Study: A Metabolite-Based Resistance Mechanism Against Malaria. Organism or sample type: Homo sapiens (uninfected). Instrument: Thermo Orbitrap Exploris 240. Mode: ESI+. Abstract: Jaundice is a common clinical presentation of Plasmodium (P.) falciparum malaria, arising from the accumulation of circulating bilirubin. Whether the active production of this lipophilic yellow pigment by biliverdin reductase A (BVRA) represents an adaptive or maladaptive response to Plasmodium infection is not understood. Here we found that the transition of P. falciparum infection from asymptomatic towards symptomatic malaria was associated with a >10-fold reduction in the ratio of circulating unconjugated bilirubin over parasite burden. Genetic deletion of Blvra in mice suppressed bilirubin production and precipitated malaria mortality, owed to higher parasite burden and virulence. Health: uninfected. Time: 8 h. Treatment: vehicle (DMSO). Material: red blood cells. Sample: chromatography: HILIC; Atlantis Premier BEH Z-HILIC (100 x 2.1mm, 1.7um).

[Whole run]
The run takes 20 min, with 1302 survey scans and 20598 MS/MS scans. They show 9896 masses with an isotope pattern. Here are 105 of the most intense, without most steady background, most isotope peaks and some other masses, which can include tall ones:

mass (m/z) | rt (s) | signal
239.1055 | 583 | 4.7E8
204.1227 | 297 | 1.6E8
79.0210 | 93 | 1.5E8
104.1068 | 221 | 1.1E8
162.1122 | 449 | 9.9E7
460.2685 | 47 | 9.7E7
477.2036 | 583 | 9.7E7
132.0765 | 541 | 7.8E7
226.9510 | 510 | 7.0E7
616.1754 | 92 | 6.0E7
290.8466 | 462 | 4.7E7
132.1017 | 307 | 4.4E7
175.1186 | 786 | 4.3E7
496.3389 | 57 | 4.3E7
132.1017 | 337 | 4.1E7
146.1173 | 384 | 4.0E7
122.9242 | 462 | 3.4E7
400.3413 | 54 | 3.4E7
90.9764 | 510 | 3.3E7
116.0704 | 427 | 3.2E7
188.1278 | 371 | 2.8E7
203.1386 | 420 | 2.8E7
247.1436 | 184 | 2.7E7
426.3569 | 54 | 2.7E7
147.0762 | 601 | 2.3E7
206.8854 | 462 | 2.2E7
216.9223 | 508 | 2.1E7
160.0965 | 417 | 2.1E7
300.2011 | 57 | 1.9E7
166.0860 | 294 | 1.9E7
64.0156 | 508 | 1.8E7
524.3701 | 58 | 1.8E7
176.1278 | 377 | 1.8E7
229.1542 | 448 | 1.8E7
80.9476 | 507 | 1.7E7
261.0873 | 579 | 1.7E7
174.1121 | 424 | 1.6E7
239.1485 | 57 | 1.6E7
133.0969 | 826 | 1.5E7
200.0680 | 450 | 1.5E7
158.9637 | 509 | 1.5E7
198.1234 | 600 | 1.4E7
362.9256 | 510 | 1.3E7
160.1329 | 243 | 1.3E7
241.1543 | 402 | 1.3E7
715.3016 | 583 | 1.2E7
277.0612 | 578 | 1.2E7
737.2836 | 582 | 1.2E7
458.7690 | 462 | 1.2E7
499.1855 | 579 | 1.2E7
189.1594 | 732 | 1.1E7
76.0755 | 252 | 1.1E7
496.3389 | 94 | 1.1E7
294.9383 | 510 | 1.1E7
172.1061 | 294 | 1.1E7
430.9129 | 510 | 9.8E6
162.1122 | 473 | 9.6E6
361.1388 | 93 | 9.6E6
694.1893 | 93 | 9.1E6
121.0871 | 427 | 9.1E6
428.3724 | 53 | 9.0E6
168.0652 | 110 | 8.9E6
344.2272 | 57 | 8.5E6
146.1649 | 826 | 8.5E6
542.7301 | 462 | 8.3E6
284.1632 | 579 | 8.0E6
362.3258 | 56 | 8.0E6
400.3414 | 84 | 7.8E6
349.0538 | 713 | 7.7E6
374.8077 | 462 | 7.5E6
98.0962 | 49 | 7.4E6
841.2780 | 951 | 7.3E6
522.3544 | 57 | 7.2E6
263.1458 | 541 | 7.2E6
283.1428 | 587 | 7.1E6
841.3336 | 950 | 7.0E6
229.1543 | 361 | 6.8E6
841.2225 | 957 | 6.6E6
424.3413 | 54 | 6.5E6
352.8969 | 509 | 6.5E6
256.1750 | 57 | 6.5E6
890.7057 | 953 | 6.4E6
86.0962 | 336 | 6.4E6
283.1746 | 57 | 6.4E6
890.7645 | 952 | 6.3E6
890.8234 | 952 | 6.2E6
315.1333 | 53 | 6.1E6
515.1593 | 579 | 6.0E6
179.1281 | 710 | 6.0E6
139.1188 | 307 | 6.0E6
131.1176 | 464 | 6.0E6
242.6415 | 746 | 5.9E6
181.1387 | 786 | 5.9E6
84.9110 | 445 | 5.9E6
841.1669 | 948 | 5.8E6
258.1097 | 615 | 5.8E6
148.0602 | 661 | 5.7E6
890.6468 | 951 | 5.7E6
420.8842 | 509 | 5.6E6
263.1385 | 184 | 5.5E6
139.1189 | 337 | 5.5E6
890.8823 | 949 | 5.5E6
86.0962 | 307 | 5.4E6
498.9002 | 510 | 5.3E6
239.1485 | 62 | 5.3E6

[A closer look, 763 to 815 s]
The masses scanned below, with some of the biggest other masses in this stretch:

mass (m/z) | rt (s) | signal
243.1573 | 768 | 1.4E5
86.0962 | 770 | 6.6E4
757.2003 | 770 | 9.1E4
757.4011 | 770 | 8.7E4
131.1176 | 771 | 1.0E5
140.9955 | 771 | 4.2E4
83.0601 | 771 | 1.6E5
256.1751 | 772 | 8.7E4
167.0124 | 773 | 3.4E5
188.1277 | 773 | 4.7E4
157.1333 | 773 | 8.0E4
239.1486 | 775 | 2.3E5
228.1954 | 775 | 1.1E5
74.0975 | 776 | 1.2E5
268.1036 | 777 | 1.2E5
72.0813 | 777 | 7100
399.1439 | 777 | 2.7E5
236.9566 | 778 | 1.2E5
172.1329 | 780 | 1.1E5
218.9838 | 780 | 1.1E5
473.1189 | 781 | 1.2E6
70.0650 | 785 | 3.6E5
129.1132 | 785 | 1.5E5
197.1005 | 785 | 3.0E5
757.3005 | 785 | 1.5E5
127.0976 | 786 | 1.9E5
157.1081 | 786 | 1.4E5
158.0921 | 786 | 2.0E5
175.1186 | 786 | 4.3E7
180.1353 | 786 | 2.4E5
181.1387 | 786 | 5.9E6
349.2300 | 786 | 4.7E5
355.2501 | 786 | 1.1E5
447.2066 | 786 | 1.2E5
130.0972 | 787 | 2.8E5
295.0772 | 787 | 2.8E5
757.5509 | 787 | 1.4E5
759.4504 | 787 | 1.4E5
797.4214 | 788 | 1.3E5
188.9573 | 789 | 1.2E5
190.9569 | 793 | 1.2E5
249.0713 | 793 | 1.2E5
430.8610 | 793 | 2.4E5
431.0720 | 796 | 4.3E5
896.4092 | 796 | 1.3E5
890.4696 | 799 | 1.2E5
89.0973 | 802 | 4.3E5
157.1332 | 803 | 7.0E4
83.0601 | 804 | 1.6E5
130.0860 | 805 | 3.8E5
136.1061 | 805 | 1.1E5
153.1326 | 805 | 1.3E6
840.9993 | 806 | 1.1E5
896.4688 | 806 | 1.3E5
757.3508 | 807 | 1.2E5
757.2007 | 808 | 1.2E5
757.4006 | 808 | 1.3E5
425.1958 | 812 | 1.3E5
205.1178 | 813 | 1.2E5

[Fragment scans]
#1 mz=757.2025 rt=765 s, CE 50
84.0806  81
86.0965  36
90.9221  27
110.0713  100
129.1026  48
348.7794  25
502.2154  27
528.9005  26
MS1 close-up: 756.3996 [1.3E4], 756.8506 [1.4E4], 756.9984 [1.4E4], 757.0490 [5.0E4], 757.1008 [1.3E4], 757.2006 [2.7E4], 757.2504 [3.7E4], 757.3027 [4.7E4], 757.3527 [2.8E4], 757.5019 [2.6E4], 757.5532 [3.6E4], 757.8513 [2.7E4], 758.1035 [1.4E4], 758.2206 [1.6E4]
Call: By mass alone: 129.1026 C6H13N2O+, 110.0713 C5H8N3+, 86.0965 C5H12N+, 84.0806 C5H10N+. Often a marker: 110.0713 (histidine immonium), 86.0965 (leucine or isoleucine immonium), 84.0806 (lysine or pipecolate immonium); isomers are possible. The spectrum may be mixed.

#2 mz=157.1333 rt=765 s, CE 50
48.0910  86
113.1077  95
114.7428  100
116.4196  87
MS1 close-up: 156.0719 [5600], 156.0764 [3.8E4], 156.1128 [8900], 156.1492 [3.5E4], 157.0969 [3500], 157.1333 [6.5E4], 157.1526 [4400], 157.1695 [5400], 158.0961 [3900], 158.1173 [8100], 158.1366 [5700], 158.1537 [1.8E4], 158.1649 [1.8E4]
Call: Ion formula C8H17N2O+; adduct and structure open. A better scan would help confirm this. Some main peaks are unassigned, so the spectrum may be mixed.

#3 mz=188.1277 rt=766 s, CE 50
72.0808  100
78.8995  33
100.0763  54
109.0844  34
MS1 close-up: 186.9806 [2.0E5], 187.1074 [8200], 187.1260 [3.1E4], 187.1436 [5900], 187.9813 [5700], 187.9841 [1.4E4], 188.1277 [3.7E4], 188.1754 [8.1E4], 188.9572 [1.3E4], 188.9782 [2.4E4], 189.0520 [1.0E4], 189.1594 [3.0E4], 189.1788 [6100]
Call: Ion C9H18NO3+, likely [M+H]+ of C9H17NO3; structure open. The spectrum may be mixed.
Peak formulas, by exact mass: 72.0808: C4H10N+ | 100.0763: C5H10NO+

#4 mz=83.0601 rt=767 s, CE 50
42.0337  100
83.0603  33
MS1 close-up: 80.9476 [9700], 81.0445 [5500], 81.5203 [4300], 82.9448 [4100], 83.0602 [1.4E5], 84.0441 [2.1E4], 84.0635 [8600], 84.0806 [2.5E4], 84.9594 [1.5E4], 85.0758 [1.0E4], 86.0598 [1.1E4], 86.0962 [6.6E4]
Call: Ion formula C4H7N2+; adduct and structure open. A better scan would help confirm this.
Peak formulas, by exact mass: 42.0337: C2H4N+ | 83.0603: C4H7N2+ (precursor)

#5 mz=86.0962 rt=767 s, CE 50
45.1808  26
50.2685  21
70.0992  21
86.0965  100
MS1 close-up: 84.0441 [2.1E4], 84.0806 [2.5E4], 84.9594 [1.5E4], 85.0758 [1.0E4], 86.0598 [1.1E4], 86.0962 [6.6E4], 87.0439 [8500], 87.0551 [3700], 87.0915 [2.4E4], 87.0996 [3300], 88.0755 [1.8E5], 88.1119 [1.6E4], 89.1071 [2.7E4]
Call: Ion formula C5H12N+; adduct and structure open. A better scan would help confirm this.

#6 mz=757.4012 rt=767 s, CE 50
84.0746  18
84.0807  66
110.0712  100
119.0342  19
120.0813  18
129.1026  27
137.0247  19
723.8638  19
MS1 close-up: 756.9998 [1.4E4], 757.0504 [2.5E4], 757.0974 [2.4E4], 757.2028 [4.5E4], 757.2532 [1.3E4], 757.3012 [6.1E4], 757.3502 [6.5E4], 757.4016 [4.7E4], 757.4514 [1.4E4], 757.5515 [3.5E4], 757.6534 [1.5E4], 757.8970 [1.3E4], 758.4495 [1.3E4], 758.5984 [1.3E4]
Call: By mass alone: 119.0342 C4H7O4+, 110.0712 C5H8N3+, 84.0807 C5H10N+. Often a marker: 110.0712 (histidine immonium), 84.0807 (lysine or pipecolate immonium); isomers are possible. The spectrum may be mixed.

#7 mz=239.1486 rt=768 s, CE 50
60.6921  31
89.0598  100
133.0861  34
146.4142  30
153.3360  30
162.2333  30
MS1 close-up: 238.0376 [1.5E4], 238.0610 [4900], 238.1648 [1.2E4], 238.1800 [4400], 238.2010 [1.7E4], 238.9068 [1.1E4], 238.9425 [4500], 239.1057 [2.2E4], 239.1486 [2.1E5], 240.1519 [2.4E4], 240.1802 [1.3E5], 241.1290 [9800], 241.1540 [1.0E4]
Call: Ion formula C10H23O6+; adduct and structure open. A better scan would help confirm this.
Ranked candidates for C10H22O6 [M+H]+: 0.41 pentaethylene glycol, OCCOCCOCCOCCOCCO | 0.59 not listed
Peak formulas, by exact mass: 89.0598: C4H9O2+ | 133.0861: C6H13O3+

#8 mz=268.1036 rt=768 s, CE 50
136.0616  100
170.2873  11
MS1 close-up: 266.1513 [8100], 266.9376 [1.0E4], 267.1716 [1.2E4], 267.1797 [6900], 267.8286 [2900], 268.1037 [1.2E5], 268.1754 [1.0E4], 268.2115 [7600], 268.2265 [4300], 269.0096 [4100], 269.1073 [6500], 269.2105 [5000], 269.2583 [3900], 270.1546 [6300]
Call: Ion formula C10H14N5O4+; adduct and structure open. A better scan would help confirm this.
Ranked candidates for C10H13N5O4 [M+H]+: 0.14 2-(hydroxymethyl)-5-(2-imino-1H-purin-9-yl)oxolane-3,4-diol, N=c1nc2c(c[nH]1)ncn2C1OC(CO)C(O)C1O | 0.04 Adenosine, Nc1ncnc2c1ncn2C1OC(CO)C(O)C1O | 0.04 2-(6-aminopurin-9-yl)oxane-3,4,5-triol, Nc1ncnc2c1ncn2C1OCC(O)C(O)C1O | 0.78 not listed
Peak formulas, by exact mass: 136.0616: C5H6N5+

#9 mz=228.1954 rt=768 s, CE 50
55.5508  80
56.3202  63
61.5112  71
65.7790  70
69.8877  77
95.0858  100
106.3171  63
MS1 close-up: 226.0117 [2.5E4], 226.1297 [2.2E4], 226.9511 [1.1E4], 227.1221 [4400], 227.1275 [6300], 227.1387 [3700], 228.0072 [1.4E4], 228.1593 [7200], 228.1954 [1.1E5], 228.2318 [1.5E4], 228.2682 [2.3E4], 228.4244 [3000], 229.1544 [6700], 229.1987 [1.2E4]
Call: Ion formula C13H26NO2+; adduct and structure open. A better scan would help confirm this. Some main peaks are unassigned, so the spectrum may be mixed.

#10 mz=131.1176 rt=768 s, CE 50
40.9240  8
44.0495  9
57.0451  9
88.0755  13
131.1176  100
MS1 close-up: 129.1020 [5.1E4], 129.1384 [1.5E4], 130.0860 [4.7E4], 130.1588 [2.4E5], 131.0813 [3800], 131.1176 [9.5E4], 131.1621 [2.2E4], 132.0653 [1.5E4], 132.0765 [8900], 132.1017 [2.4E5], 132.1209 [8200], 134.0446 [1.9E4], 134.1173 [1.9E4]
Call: Ion C6H15N2O+, likely [M+H]+ of C6H14N2O; structure open.
Peak formulas, by exact mass: 44.0495: C2H6N+ | 57.0451: C2H5N2+ | 88.0755: C4H10NO+ | 131.1176: C6H15N2O+ (precursor)

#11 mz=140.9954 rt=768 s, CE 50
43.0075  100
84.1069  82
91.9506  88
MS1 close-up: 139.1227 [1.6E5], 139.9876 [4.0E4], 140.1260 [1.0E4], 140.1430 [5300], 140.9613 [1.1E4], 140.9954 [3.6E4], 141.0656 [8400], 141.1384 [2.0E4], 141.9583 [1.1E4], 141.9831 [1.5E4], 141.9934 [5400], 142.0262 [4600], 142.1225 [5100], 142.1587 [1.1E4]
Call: Likely inorganic or metal-containing ion. A better scan would help confirm this. The spectrum may be mixed.

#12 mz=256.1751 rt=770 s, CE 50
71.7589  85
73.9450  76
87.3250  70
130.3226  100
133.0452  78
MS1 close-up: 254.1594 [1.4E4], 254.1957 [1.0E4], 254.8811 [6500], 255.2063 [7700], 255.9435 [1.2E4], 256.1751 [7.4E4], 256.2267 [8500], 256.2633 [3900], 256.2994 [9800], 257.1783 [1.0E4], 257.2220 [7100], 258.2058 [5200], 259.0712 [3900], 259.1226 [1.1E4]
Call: Ion formula C10H26NO6+; adduct and structure open. Another ion of the same compound would help confirm this. Some main peaks are unassigned, so the spectrum may be mixed.

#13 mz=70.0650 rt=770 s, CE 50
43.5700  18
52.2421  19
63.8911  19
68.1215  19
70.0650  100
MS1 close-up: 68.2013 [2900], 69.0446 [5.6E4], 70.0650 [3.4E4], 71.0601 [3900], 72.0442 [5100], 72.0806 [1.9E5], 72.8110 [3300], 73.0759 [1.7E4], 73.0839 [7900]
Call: Ion formula C4H8N+; adduct and structure open. Another ion of the same compound would help confirm this.

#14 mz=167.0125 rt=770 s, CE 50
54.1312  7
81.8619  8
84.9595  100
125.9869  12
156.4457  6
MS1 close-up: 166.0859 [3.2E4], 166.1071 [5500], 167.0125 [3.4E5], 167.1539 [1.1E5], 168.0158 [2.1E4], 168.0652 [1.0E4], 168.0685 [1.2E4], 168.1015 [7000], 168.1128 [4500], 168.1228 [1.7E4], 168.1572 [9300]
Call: Likely inorganic or metal-containing ion. A better scan would help confirm this.

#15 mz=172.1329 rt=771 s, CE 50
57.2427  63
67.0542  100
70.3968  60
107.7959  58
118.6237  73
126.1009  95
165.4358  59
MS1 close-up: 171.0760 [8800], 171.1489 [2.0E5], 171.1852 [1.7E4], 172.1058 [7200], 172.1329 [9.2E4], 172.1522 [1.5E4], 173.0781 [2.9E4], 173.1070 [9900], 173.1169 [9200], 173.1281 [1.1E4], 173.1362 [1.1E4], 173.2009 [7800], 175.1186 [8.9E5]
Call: Ion formula C9H18NO2+; adduct and structure open. A better scan would help confirm this. Some main peaks are unassigned, so the spectrum may be mixed.

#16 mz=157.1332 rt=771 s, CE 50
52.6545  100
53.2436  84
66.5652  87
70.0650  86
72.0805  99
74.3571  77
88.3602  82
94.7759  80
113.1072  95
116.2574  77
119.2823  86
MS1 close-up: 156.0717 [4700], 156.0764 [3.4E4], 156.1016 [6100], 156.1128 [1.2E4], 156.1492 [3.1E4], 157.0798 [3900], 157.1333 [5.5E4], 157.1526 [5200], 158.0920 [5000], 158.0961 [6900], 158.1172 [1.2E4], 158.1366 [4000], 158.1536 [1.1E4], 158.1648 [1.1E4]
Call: Ion C8H17N2O+, likely [M+H]+ of C8H16N2O; structure open. Some main peaks are unassigned, so the spectrum may be mixed.

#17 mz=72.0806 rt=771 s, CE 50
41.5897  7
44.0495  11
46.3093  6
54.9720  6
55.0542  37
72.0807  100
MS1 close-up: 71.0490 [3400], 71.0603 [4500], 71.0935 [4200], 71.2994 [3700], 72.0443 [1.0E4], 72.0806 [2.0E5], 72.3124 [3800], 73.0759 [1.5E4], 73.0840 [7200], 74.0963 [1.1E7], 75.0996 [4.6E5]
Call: Ion C4H10N+, likely [M+H]+ of C4H9N; structure open.
Ranked candidates for C4H9N [M+H]+: 0.18 Pyrrolidine, C1CCNC1 | 0.82 not listed
Peak formulas, by exact mass: 44.0495: C2H6N+ | 55.0542: C4H7+ | 72.0807: C4H10N+ (precursor)

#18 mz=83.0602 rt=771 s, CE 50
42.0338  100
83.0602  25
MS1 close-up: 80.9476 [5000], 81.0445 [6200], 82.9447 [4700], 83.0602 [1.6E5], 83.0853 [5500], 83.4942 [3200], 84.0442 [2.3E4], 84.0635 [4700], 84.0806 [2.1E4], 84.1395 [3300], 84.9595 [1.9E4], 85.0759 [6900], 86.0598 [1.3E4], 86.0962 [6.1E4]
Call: Ion formula C4H7N2+; adduct and structure open. A better scan would help confirm this.
Peak formulas, by exact mass: 42.0338: C2H4N+ | 83.0602: C4H7N2+ (precursor)

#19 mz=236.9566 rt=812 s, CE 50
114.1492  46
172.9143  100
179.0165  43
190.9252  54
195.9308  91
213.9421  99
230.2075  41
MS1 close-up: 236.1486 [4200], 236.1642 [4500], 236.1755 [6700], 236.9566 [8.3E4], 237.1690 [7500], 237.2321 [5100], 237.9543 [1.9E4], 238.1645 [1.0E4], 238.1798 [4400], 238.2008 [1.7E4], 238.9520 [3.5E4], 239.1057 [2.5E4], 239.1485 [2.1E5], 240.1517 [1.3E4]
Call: Likely inorganic or metal-containing ion.

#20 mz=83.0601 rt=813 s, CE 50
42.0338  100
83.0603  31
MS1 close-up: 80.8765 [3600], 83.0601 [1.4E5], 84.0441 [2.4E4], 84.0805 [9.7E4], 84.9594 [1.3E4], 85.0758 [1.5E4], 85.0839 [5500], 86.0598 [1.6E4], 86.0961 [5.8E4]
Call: Ion formula C4H7N2+; adduct and structure open. A better scan would help confirm this.
Peak formulas, by exact mass: 42.0338: C2H4N+ | 83.0603: C4H7N2+ (precursor)

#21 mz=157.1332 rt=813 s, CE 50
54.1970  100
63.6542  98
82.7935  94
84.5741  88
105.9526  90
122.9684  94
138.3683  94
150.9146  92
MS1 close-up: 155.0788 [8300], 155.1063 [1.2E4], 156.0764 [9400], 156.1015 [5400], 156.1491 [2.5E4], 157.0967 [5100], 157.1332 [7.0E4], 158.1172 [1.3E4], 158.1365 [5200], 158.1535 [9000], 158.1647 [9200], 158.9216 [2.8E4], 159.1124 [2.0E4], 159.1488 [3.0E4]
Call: Tentative composition C8H17N2O+. A better scan would help confirm this. Some main peaks are unassigned, so the spectrum may be mixed.

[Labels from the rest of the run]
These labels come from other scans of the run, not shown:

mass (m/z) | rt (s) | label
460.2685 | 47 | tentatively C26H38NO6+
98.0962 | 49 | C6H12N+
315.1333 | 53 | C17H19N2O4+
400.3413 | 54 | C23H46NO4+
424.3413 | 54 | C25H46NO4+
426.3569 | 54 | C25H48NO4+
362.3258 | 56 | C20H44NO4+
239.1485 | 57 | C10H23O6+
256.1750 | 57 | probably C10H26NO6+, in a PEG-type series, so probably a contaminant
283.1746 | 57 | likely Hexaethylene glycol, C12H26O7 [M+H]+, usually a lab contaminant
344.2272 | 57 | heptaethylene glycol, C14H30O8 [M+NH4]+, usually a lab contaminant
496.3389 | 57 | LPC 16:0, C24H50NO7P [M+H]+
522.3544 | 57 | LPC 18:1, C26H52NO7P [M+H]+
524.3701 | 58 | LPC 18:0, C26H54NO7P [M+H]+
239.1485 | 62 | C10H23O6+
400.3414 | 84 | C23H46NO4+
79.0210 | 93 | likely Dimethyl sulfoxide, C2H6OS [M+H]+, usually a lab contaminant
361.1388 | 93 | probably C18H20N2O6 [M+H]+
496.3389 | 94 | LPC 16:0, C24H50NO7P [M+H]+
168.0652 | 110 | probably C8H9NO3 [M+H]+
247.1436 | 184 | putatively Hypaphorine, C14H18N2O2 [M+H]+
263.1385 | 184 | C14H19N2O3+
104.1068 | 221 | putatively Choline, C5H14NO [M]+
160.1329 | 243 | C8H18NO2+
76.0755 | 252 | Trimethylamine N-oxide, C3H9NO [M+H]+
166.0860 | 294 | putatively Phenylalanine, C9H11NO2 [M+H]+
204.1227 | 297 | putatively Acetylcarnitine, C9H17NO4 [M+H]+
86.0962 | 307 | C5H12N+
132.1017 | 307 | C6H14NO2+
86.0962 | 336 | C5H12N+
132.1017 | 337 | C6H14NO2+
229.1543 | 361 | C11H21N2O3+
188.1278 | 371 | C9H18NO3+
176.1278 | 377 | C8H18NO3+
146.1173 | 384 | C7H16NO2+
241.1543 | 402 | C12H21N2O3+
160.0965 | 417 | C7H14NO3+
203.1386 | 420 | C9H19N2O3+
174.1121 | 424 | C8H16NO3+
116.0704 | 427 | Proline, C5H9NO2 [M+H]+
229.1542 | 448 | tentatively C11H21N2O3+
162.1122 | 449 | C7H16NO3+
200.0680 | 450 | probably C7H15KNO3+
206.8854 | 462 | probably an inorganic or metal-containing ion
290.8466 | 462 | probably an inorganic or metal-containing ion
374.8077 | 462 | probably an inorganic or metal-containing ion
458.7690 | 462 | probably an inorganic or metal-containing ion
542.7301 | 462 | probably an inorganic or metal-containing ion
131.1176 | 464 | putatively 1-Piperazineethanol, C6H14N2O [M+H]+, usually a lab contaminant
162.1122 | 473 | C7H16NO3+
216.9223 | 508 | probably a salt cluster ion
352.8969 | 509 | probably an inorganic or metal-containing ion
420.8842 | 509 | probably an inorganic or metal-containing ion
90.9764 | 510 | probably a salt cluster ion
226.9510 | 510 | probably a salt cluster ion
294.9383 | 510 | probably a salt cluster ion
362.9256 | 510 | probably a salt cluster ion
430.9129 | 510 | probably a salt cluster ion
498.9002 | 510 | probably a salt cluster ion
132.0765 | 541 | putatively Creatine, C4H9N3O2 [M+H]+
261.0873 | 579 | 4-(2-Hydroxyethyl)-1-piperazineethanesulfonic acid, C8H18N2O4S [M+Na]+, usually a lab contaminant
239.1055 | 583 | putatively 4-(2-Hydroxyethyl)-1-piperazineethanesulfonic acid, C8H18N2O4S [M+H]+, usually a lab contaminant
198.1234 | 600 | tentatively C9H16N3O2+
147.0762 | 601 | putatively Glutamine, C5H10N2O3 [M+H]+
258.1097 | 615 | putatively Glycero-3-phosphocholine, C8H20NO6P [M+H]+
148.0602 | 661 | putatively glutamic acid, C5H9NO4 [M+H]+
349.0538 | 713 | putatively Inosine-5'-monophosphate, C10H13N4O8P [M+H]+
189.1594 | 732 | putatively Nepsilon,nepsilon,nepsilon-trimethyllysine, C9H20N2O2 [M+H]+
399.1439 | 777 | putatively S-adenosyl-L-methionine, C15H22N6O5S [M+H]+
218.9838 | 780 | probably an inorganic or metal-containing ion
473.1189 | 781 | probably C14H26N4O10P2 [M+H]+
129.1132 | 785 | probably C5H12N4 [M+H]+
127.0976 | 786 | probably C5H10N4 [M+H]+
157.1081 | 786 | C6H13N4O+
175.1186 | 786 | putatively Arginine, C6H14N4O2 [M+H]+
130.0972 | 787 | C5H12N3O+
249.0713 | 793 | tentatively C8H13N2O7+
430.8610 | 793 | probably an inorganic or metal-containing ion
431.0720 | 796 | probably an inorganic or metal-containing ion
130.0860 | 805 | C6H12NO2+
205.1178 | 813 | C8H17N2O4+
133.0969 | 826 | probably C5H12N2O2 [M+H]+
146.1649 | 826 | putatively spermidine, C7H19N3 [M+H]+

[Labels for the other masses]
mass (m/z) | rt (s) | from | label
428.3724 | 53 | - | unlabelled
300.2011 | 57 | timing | probably [M+NH4]+ of the molecule that gives 283.1746 (likely Hexaethylene glycol), usually a lab contaminant
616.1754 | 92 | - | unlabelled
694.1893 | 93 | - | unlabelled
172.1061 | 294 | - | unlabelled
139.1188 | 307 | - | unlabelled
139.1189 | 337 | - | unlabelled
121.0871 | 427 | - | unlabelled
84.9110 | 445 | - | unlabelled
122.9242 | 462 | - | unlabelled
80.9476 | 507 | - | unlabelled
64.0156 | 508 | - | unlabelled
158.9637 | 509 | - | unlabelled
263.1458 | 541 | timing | probably [2M+H]+ of the molecule that gives 132.0765 (putatively Creatine)
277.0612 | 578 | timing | probably [M+K]+ of the molecule that gives 261.0873 (C8H18N2O4S), usually a lab contaminant
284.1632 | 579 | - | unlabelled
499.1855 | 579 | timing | probably [2M+Na]+ of the molecule that gives 261.0873 (C8H18N2O4S), usually a lab contaminant
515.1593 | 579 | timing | probably [2M+K]+ of the molecule that gives 261.0873 (C8H18N2O4S), usually a lab contaminant
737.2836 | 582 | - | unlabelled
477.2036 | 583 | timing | probably [2M+H]+ of the molecule that gives 239.1055 (C8H18N2O4S), usually a lab contaminant
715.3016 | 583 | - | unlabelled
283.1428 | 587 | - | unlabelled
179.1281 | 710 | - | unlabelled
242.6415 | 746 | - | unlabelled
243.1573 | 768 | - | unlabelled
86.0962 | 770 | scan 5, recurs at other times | probably C5H12N+ (perhaps background, or a peak's tail)
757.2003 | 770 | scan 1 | unlabelled
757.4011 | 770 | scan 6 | unlabelled
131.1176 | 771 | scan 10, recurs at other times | probably C6H14N2O [M+H]+ (perhaps background, or a peak's tail)
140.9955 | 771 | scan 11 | probably an inorganic or metal-containing ion
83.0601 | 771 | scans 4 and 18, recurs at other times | probably C4H7N2+ (perhaps background, or a peak's tail)
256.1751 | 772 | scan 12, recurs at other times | probably C10H26NO6+ (the spectrum may be mixed) (perhaps background, or a peak's tail)
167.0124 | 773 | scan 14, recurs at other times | probably an inorganic or metal-containing ion (perhaps background, or a peak's tail)
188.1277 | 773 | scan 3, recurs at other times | probably C9H17NO3 [M+H]+ (the spectrum may be mixed) (perhaps background, or a peak's tail)
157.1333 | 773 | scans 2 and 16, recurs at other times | probably C8H16N2O [M+H]+ (the spectrum may be mixed) (perhaps background, or a peak's tail)
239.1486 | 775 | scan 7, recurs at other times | probably C10H23O6+ (perhaps background, or a peak's tail)
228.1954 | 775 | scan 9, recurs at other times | probably C13H26NO2+ (the spectrum may be mixed) (perhaps background, or a peak's tail)
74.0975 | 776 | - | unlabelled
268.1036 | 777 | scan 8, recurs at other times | probably C10H14N5O4+ (perhaps background, or a peak's tail)
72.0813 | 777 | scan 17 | probably C4H9N [M+H]+
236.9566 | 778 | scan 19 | probably an inorganic or metal-containing ion
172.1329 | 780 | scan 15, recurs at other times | probably C9H18NO2+ (the spectrum may be mixed) (perhaps background, or a peak's tail)
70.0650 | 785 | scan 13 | probably C4H8N+
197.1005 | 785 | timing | probably [M+Na]+ of the molecule that gives 175.1186 (putatively Arginine)
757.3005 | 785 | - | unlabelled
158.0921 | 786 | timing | probably [M+H-NH3]+ of the molecule that gives 175.1186 (putatively Arginine)
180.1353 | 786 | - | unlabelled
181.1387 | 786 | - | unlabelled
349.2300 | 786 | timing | probably [2M+H]+ of the molecule that gives 175.1186 (putatively Arginine)
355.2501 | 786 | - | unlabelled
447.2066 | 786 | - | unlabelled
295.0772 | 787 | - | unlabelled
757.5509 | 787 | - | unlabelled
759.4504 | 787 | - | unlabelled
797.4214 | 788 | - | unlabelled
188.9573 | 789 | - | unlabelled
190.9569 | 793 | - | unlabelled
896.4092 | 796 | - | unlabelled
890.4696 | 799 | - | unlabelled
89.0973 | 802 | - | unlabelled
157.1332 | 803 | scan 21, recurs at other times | tentatively C8H17N2O+ (the spectrum may be mixed) (perhaps background, or a peak's tail)
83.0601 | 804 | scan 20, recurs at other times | probably C4H7N2+ (perhaps background, or a peak's tail)
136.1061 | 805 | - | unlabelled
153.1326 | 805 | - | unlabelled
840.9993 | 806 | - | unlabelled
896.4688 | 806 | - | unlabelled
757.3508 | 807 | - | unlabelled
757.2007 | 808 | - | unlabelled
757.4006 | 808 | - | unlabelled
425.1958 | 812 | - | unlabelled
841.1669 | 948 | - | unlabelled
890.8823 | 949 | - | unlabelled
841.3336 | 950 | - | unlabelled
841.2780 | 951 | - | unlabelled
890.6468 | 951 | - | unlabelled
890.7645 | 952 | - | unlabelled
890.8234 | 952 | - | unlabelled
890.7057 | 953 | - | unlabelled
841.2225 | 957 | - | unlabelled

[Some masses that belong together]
- At 57 s, 2 masses probably come from one molecule, likely Hexaethylene glycol (C12H26O7), usually a lab contaminant: 283.1746 [M+H]+ and 300.2011 [M+NH4]+.
- At 541 s, 2 masses probably come from one molecule, putatively Creatine (C4H9N3O2): 132.0765 [M+H]+ and 263.1458 [2M+H]+.
- At 579 s, 4 masses probably come from one molecule, 4-(2-Hydroxyethyl)-1-piperazineethanesulfonic acid (C8H18N2O4S), usually a lab contaminant: 261.0873 [M+Na]+, 277.0612 [M+K]+, 499.1855 [2M+Na]+ and 515.1593 [2M+K]+.
- At 583 s, 2 masses probably come from one molecule, putatively 4-(2-Hydroxyethyl)-1-piperazineethanesulfonic acid (C8H18N2O4S), usually a lab contaminant: 239.1055 [M+H]+ and 477.2036 [2M+H]+.
- At 786 s, 4 masses probably come from one molecule, putatively Arginine (C6H14N4O2): 175.1186 [M+H]+, 197.1005 [M+Na]+, 349.2300 [2M+H]+ and 158.0921 [M+H-NH3]+.